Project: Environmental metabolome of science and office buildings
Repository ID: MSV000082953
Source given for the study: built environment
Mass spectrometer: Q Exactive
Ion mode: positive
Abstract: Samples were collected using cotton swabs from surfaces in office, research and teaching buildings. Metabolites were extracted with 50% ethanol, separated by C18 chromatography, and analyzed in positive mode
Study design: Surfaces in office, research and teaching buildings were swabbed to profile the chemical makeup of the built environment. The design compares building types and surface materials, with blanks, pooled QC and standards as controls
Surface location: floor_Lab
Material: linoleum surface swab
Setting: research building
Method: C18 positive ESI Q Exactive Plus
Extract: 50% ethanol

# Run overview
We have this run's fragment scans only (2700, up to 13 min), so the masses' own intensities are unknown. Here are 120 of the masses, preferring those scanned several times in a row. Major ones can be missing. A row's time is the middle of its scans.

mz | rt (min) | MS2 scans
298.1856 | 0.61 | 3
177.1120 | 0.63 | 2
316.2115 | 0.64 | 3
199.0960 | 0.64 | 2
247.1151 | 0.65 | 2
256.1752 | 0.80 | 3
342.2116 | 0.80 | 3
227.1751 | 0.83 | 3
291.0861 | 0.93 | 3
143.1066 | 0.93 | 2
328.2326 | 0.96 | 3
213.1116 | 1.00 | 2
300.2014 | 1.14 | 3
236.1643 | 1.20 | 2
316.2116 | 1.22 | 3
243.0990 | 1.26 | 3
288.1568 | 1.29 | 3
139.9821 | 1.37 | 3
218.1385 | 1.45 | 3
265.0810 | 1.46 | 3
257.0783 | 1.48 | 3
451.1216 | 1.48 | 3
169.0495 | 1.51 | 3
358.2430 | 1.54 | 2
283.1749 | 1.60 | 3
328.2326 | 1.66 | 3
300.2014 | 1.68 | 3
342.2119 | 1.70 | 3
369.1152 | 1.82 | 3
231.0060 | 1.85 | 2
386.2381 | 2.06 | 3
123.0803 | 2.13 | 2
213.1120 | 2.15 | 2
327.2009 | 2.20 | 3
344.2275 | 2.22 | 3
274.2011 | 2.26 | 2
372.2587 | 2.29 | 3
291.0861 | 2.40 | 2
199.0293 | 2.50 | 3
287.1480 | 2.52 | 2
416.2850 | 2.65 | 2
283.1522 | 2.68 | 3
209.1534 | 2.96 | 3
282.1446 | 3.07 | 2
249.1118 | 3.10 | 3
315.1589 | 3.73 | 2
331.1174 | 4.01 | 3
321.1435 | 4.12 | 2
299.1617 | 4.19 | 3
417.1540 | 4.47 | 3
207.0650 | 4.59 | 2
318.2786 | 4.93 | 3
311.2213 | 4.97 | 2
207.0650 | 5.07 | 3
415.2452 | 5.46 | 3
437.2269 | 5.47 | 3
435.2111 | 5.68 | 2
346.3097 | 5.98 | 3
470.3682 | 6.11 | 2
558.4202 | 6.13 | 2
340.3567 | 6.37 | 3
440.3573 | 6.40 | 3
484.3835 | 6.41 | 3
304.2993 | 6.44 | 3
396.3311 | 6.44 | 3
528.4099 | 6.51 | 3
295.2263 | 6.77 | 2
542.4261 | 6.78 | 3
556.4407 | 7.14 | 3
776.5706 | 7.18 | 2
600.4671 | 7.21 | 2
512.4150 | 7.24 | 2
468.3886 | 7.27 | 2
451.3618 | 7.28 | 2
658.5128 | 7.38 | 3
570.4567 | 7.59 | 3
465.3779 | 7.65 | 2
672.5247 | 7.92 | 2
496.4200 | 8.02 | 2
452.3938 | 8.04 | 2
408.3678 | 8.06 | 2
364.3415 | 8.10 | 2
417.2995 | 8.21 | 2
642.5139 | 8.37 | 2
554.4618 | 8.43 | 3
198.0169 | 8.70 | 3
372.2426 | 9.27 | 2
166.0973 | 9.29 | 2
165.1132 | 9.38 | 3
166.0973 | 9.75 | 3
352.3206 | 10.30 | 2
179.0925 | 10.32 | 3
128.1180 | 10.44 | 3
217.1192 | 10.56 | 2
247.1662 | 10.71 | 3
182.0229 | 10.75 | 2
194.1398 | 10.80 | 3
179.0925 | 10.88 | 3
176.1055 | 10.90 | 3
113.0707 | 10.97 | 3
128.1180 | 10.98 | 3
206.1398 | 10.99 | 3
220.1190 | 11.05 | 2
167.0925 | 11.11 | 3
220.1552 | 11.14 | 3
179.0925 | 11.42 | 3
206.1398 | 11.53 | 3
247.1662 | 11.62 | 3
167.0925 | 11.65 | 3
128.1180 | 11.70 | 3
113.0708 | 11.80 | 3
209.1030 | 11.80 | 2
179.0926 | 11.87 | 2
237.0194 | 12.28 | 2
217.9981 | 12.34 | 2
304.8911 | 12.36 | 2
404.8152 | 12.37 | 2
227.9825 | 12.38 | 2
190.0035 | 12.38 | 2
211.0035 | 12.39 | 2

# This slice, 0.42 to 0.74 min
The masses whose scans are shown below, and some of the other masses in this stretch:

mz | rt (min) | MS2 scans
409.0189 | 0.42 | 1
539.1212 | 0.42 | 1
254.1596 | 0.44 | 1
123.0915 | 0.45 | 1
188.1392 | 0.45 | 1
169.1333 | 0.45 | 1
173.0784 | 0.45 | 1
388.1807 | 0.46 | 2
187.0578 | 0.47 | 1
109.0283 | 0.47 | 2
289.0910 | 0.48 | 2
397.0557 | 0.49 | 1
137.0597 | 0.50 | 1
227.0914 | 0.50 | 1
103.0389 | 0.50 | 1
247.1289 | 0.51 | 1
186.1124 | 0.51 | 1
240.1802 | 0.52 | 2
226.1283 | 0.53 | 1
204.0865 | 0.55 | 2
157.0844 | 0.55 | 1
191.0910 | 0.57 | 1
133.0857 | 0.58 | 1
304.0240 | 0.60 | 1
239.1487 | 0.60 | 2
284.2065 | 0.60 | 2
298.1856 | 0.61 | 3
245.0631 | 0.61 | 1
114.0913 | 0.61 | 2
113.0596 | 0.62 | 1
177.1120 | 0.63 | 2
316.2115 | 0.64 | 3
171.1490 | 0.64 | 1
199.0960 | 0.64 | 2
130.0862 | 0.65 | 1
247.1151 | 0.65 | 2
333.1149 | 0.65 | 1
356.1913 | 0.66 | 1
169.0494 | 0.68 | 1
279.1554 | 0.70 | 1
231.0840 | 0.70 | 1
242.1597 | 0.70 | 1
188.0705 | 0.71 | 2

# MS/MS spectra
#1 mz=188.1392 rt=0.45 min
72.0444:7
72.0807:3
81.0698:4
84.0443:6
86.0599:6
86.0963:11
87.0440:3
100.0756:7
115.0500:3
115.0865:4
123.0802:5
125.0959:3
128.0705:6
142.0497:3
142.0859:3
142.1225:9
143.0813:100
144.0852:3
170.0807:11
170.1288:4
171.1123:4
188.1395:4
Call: Composition C8H18N3O2+; not identified further.
Fragment ions: 72.0444 = C3H6NO+; 81.0698 = C6H9+; 84.0443 = C4H6NO+; 86.0599 = C4H8NO+; 86.0963 = C5H12N+; 100.0756 = C5H10NO+; 128.0705 = C6H10NO2+; 143.0813 = C6H11N2O2+; 170.1288 = C8H16N3O+; 188.1395 = precursor

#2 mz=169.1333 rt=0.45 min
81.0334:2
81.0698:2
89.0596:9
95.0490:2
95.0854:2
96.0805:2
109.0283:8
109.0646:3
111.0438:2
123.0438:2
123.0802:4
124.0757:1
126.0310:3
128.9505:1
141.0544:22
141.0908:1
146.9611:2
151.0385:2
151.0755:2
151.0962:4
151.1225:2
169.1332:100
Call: Tentative composition C9H17N2O+. This ion alone may not settle the call.

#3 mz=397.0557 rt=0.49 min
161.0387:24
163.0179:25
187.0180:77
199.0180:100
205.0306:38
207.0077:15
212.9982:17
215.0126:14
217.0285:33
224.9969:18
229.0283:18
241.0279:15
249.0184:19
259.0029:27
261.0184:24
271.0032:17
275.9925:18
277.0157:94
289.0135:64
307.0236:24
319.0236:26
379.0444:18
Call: Precursor loses H2O to 379.0444. No formula scored well. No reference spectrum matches.

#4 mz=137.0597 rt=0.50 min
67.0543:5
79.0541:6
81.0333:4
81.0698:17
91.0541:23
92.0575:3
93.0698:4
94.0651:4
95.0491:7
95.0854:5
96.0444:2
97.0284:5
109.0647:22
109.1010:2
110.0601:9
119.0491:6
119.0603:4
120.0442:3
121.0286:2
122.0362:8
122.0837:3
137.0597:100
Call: Composition C8H9O2+; not identified further.
Fragment ions: 67.0543 = C5H7+; 79.0541 = C6H7+; 81.0333 = C5H5O+; 81.0698 = C6H9+; 91.0541 = C7H7+; 93.0698 = C7H9+; 95.0491 = C6H7O+; 97.0284 = C5H5O2+; 109.0647 = C7H9O+; 119.0491 = C8H7O+; 121.0286 = C7H5O2+; 122.0362 = C7H6O2+•; 137.0597 = precursor

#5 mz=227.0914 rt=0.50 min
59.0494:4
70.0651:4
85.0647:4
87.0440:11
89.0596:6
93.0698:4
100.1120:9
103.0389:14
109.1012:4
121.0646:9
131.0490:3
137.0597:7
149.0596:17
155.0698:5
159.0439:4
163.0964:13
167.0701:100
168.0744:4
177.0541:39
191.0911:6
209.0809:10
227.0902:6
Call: C11H15O5+; most likely C11H14O5 as [M+H]+. No structure assigned.
Fragment ions: 87.0440 = C4H7O2+; 89.0596 = C4H9O2+; 103.0389 = C4H7O3+; 121.0646 = C8H9O+; 137.0597 = C8H9O2+; 149.0596 = C9H9O2+; 155.0698 = C8H11O3+; 159.0439 = C10H7O2+; 167.0701 = C9H11O3+; 177.0541 = C10H9O3+; 209.0809 = C11H13O4+; 227.0902 = precursor

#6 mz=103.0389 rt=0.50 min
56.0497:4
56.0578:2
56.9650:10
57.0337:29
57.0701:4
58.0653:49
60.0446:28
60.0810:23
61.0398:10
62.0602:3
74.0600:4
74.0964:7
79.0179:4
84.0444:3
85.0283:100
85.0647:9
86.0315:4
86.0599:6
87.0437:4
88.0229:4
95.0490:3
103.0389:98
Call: C4H7O3+; most likely C4H6O3 as [M+H]+. No structure assigned.
Fragment ions: 57.0337 = C3H5O+; 85.0283 = C4H5O2+; 103.0389 = precursor

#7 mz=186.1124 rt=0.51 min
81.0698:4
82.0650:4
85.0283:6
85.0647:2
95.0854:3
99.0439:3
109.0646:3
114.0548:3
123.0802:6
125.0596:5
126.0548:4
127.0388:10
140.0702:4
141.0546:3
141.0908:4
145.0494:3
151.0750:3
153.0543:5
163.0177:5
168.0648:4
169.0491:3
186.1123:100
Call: Precursor loses H2O + NH3 to 151.0750, CH3NO to 141.0908, C2H6O to 140.0702, C3H9N to 127.0388. By mass alone: 141.0908 C8H13O2+, 141.0546 C7H9O3+, 140.0702 C7H10NO2+, 127.0388 C6H7O3+, 126.0548 C6H8NO2+, 125.0596 C7H9O2+, 123.0802 C8H11O+, 114.0548 C5H8NO2+, 109.0646 C7H9O+, 99.0439 C5H7O2+, 95.0854 C7H11+, 85.0647 C5H9O+, 85.0283 C4H5O2+, 82.0650 C5H8N+, 81.0698 C6H9+. No formula scored well. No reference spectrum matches.

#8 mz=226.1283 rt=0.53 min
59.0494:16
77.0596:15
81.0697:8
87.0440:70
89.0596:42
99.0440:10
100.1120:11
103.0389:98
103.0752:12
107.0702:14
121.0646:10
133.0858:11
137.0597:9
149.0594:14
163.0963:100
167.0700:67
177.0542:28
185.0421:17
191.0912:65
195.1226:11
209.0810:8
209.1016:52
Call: C8H20NO6+; most likely C8H16O6 as [M+NH4]+. No structure assigned.
Fragment ions: 59.0494 = C3H7O+; 77.0596 = C3H9O2+; 81.0697 = C6H9+; 87.0440 = C4H7O2+; 89.0596 = C4H9O2+; 99.0440 = C5H7O2+; 103.0389 = C4H7O3+; 103.0752 = C5H11O2+; 107.0702 = C4H11O3+; 133.0858 = C6H13O3+; 137.0597 = C8H9O2+; 163.0963 = C7H15O4+; 191.0912 = C8H15O5+; 209.1016 = C8H17O6+

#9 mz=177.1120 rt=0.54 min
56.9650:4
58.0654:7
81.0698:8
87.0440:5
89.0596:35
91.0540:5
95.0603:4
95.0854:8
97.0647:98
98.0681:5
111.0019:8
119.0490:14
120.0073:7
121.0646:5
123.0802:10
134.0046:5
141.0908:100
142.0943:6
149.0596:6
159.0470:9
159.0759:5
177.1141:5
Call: C8H17O4+; most likely C8H16O4 as [M+H]+. No structure assigned.
Fragment ions: 81.0698 = C6H9+; 87.0440 = C4H7O2+; 89.0596 = C4H9O2+; 91.0540 = C7H7+; 95.0854 = C7H11+; 97.0647 = C6H9O+; 123.0802 = C8H11O+; 141.0908 = C8H13O2+
Ranked candidates for C8H16O4 [M+H]+: CC(O)C1(O)CCC(O)OC1C (in silico): 0.08; 2,3-Dihydropyrenophorolic acid, CC(O)CCC(O)CCC(=O)O: 0.04; none of these: 0.88

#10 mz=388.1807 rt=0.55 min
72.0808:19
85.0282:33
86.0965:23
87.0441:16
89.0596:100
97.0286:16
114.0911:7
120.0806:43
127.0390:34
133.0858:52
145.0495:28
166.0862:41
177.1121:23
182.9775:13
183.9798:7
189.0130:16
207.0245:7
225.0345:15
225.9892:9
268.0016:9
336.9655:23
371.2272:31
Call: Tentative composition C14H30NO11+. This scan alone may not settle the call.
Fragment ions: 85.0282 = C4H5O2+; 87.0441 = C4H7O2+; 89.0596 = C4H9O2+; 97.0286 = C5H5O2+; 127.0390 = C6H7O3+; 133.0858 = C6H13O3+; 145.0495 = C6H9O4+; 166.0862 = C9H12NO2+; 177.1121 = C8H17O4+

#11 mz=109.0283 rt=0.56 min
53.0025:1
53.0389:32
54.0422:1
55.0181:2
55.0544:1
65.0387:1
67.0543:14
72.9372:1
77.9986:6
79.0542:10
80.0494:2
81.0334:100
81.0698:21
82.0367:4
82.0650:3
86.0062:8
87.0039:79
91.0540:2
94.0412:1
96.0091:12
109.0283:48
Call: [M+H-H2O]+ of C6H6O3; best candidate, uncertain: 5-Hydroxymethyl-2-furancarboxaldehyde, O=Cc1ccc(CO)o1.
Fragment ions: 53.0389 = C4H5+; 81.0334 = C5H5O+; 109.0283 = precursor
Ranked candidates: 5-Hydroxymethyl-2-furancarboxaldehyde, O=Cc1ccc(CO)o1 as [M+H-H2O]+: 0.55; 1,4-benzoquinone, O=C1C=CC(=O)C=C1 as [M+H]+: 0.04; none of these: 0.41

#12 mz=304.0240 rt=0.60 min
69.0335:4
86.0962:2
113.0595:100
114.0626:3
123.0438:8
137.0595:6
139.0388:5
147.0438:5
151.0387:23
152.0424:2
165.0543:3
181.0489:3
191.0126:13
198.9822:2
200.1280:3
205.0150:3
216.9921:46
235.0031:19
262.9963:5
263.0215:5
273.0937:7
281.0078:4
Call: By mass alone: 123.0438 C7H7O2+, 113.0595 C6H9O2+. No formula scored well. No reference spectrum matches.

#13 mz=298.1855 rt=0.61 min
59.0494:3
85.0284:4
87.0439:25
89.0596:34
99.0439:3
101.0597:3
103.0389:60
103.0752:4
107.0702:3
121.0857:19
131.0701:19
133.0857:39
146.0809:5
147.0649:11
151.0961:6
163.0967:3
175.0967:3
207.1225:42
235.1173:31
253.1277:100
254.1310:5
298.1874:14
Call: C12H28NO7+; most likely C12H24O7 as [M+NH4]+. No structure assigned. Class: Carboxylic acids and derivatives.
Fragment ions: 85.0284 = C4H5O2+; 87.0439 = C4H7O2+; 89.0596 = C4H9O2+; 103.0389 = C4H7O3+; 121.0857 = C5H13O3+; 131.0701 = C6H11O3+; 133.0857 = C6H13O3+; 147.0649 = C6H11O4+; 151.0961 = C6H15O4+; 207.1225 = C9H19O5+; 235.1173 = C10H19O6+; 253.1277 = C10H21O7+; 298.1874 = precursor
Ranked candidates for C12H24O7 [M+NH4]+: CCOC(=O)COCCOCCOCCOCCO: 0.48; none of these: 0.52

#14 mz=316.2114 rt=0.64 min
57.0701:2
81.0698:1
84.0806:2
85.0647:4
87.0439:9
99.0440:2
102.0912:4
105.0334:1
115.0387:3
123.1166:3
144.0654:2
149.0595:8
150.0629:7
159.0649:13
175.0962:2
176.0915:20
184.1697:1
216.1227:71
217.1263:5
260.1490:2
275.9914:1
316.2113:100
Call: [M+H]+ of C16H29NO5; best candidate, uncertain: COC(=O)CCC(=O)OCCN1C(C)(C)CC(O)CC1(C)C.
Fragment ions: 85.0647 = C5H9O+; 87.0439 = C4H7O2+; 102.0912 = C5H12NO+; 115.0387 = C5H7O3+; 123.1166 = C9H15+; 149.0595 = C9H9O2+; 159.0649 = C7H11O4+; 176.0915 = C7H14NO4+; 216.1227 = C10H18NO4+; 316.2113 = precursor
Ranked candidates for C16H29NO5 [M+H]+: COC(=O)CCC(=O)OCCN1C(C)(C)CC(O)CC1(C)C: 0.64; C=C(CC(=O)OC)OOCCN1C(C)(C)CC(O)CC1(C)C: 0.06; COC(=O)CCC(=O)OCCN1C(C)(C)CCC(O)C1(C)C: 0.03; none of these: 0.27

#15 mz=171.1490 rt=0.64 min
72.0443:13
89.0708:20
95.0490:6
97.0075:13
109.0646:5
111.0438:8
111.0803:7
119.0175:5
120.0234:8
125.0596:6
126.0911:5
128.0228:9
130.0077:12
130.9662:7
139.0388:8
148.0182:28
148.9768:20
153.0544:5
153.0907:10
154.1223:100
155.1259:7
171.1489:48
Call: C9H19N2O+; most likely C9H18N2O as [M+H]+. No structure assigned.
Fragment ions: 72.0443 = C3H6NO+; 89.0708 = C3H9N2O+; 111.0803 = C7H11O+; 126.0911 = C7H12NO+; 154.1223 = C9H16NO+; 171.1489 = precursor

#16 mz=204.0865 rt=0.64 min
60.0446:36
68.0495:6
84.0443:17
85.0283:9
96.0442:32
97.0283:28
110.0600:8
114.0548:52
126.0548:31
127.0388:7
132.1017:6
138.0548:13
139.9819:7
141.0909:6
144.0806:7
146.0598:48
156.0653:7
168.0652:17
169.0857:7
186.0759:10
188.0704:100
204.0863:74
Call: Composition C8H14NO5+; not identified further.
Fragment ions: 60.0446 = C2H6NO+; 68.0495 = C4H6N+; 84.0443 = C4H6NO+; 85.0283 = C4H5O2+; 96.0442 = C5H6NO+; 97.0283 = C5H5O2+; 110.0600 = C6H8NO+; 114.0548 = C5H8NO2+; 126.0548 = C6H8NO2+; 127.0388 = C6H7O3+; 132.1017 = C6H14NO2+; 138.0548 = C7H8NO2+; 156.0653 = C7H10NO3+; 168.0652 = C8H10NO3+; 186.0759 = C8H12NO4+; 204.0863 = precursor

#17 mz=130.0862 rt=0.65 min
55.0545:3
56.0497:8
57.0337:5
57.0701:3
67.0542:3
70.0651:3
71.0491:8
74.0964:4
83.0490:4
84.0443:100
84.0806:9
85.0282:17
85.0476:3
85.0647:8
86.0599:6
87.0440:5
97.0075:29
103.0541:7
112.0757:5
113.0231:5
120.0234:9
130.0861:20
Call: Composition C6H12NO2+; not identified further.
Fragment ions: 56.0497 = C3H6N+; 57.0337 = C3H5O+; 71.0491 = C4H7O+; 83.0490 = C5H7O+; 84.0443 = C4H6NO+; 84.0806 = C5H10N+; 85.0282 = C4H5O2+; 85.0647 = C5H9O+; 86.0599 = C4H8NO+; 87.0440 = C4H7O2+; 112.0757 = C6H10NO+; 130.0861 = precursor

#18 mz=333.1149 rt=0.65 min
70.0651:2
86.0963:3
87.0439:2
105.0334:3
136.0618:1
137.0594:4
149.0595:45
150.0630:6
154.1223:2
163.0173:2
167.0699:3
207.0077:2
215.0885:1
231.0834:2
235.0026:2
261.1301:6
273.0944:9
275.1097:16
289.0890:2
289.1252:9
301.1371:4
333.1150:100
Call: Tentative composition C18H21O4S+.
Fragment ions: 87.0439 = C4H7O2+; 105.0334 = C7H5O+; 137.0594 = C8H9O2+; 149.0595 = C9H9O2+; 167.0699 = C9H11O3+; 261.1301 = C16H21OS+; 273.0944 = C16H17O2S+; 275.1097 = C16H19O2S+; 289.0890 = C16H17O3S+; 289.1252 = C17H21O2S+; 333.1150 = precursor

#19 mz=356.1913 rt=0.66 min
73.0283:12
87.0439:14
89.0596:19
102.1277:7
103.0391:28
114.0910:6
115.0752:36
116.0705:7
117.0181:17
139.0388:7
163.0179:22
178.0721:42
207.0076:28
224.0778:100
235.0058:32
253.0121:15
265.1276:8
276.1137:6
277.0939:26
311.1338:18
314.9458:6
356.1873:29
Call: Tentative composition C14H30NO9+. This scan alone may not settle the call.

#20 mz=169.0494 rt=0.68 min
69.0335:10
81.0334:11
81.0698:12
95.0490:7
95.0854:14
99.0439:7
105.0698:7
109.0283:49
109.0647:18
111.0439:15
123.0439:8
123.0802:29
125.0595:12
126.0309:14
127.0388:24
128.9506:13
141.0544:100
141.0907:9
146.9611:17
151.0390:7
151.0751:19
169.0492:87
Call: Composition C8H9O4+; not identified further.
Fragment ions: 69.0335 = C4H5O+; 81.0334 = C5H5O+; 81.0698 = C6H9+; 95.0490 = C6H7O+; 99.0439 = C5H7O2+; 109.0283 = C6H5O2+; 111.0439 = C6H7O2+; 123.0439 = C7H7O2+; 125.0595 = C7H9O2+; 126.0309 = C6H6O3+•; 127.0388 = C6H7O3+; 141.0544 = C7H9O3+; 151.0390 = C8H7O3+; 169.0492 = precursor

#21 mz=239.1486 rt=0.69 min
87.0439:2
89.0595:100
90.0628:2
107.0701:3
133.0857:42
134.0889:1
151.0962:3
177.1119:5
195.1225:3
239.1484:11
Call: Composition C10H23O6+; not identified further. Class: Organooxygen compounds. Possibly formed in the source.
Fragment ions: 89.0595 = C4H9O2+; 133.0857 = C6H13O3+; 177.1119 = C8H17O4+; 239.1484 = precursor

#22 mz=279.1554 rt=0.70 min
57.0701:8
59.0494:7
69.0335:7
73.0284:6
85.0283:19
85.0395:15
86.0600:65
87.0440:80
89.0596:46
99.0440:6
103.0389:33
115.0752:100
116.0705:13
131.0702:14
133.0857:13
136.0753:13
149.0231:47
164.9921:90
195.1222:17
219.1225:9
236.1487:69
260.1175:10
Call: Tentative composition C11H23N2O6+. This scan alone may not settle the call.
Fragment ions: 57.0701 = C4H9+; 59.0494 = C3H7O+; 69.0335 = C4H5O+; 73.0284 = C3H5O2+; 85.0283 = C4H5O2+; 85.0395 = C3H5N2O+; 86.0600 = C4H8NO+; 87.0440 = C4H7O2+; 89.0596 = C4H9O2+; 99.0440 = C5H7O2+; 103.0389 = C4H7O3+; 115.0752 = C6H11O2+; 116.0705 = C5H10NO2+; 131.0702 = C6H11O3+; 133.0857 = C6H13O3+; 136.0753 = C8H10NO+; 149.0231 = C8H5O3+; 195.1222 = C8H19O5+; 219.1225 = C10H19O5+; 236.1487 = C10H22NO5+

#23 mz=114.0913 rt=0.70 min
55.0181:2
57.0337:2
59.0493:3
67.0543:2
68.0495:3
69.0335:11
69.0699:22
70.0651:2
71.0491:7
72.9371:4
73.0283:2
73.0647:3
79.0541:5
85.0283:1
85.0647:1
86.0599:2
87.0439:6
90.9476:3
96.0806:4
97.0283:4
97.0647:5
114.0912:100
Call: Composition C6H12NO+; not identified further. Possibly formed in the source.
Fragment ions: 55.0181 = C3H3O+; 57.0337 = C3H5O+; 59.0493 = C3H7O+; 67.0543 = C5H7+; 68.0495 = C4H6N+; 69.0335 = C4H5O+; 69.0699 = C5H9+; 70.0651 = C4H8N+; 71.0491 = C4H7O+; 73.0647 = C4H9O+; 79.0541 = C6H7+; 85.0647 = C5H9O+; 86.0599 = C4H8NO+; 96.0806 = C6H10N+; 97.0647 = C6H9O+; 114.0912 = precursor

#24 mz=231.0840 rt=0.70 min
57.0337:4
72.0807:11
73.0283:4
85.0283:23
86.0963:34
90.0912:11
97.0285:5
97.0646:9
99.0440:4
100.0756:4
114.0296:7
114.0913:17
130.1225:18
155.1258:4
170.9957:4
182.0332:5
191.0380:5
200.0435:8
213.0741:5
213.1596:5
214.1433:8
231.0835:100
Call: Precursor loses H2O to 213.0741. By mass alone: 100.0756 C5H10NO+, 73.0283 C3H5O2+, 72.0807 C4H10N+, 57.0337 C3H5O+. No formula scored well. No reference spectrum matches.

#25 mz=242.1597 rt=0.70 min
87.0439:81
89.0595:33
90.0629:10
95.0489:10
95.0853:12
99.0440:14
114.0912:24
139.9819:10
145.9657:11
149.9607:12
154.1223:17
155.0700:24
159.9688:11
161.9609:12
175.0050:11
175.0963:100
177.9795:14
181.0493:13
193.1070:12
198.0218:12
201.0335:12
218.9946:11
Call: Tentative composition C9H24NO6+.
Fragment ions: 87.0439 = C4H7O2+; 89.0595 = C4H9O2+; 95.0489 = C6H7O+; 95.0853 = C7H11+; 99.0440 = C5H7O2+; 114.0912 = C6H12NO+; 175.0963 = C8H15O4+; 193.1070 = C8H17O5+

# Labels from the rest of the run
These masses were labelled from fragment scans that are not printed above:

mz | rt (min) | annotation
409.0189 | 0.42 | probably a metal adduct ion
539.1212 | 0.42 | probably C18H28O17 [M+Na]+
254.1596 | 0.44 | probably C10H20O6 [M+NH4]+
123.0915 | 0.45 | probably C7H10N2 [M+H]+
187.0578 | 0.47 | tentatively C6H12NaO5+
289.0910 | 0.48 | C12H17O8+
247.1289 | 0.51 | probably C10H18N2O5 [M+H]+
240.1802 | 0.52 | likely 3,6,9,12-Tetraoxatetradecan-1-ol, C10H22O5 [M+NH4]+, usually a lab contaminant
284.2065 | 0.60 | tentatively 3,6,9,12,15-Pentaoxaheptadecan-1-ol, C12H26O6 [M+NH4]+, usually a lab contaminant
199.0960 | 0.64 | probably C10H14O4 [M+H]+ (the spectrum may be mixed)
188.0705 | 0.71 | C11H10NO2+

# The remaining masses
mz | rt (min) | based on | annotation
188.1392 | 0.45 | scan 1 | C8H18N3O2+
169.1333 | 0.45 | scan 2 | tentatively C9H17N2O+
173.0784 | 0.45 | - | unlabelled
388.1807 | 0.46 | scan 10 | tentatively C14H30NO11+
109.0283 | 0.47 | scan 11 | tentatively 5-Hydroxymethyl-2-furancarboxaldehyde, C6H6O3 [M+H-H2O]+
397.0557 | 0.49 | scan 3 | unlabelled
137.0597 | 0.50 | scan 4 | C8H9O2+
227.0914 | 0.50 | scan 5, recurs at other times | probably C11H14O5 [M+H]+ (perhaps background, or a peak's tail)
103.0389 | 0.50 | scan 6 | probably C4H6O3 [M+H]+
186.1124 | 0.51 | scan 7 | unlabelled
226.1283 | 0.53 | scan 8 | probably C8H16O6 [M+NH4]+
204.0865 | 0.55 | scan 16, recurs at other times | C8H14NO5+ (perhaps background, or a peak's tail)
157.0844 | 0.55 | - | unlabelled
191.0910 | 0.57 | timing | probably [M+H-H2O]+ of the molecule that gives 226.1283 (C8H16O6)
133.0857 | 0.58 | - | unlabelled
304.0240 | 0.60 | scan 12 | unlabelled
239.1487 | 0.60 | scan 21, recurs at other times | C10H23O6+ (perhaps background, or a peak's tail)
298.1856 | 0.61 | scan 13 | probably C12H24O7 [M+NH4]+
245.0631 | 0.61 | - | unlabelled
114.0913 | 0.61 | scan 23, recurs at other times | C6H12NO+ (perhaps background, or a peak's tail)
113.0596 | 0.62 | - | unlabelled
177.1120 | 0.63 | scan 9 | probably C8H16O4 [M+H]+
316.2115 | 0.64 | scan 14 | tentatively COC(=O)CCC(=O)OCCN1C(C)(C)CC(O)CC1(C)C, C16H29NO5 [M+H]+, usually a lab contaminant
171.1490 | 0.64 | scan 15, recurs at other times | probably C9H18N2O [M+H]+ (perhaps background, or a peak's tail)
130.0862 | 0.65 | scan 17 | C6H12NO2+
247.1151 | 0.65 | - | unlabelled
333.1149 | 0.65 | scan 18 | tentatively C18H21O4S+
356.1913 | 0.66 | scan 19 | tentatively C14H30NO9+
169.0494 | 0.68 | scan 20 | C8H9O4+
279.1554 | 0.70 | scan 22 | tentatively C11H23N2O6+
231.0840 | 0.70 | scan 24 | unlabelled
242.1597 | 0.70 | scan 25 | tentatively C9H24NO6+

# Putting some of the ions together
- At 0.53 min, 2 masses probably come from one molecule, C8H16O6: 226.1283 [M+NH4]+ and 191.0910 [M+H-H2O]+.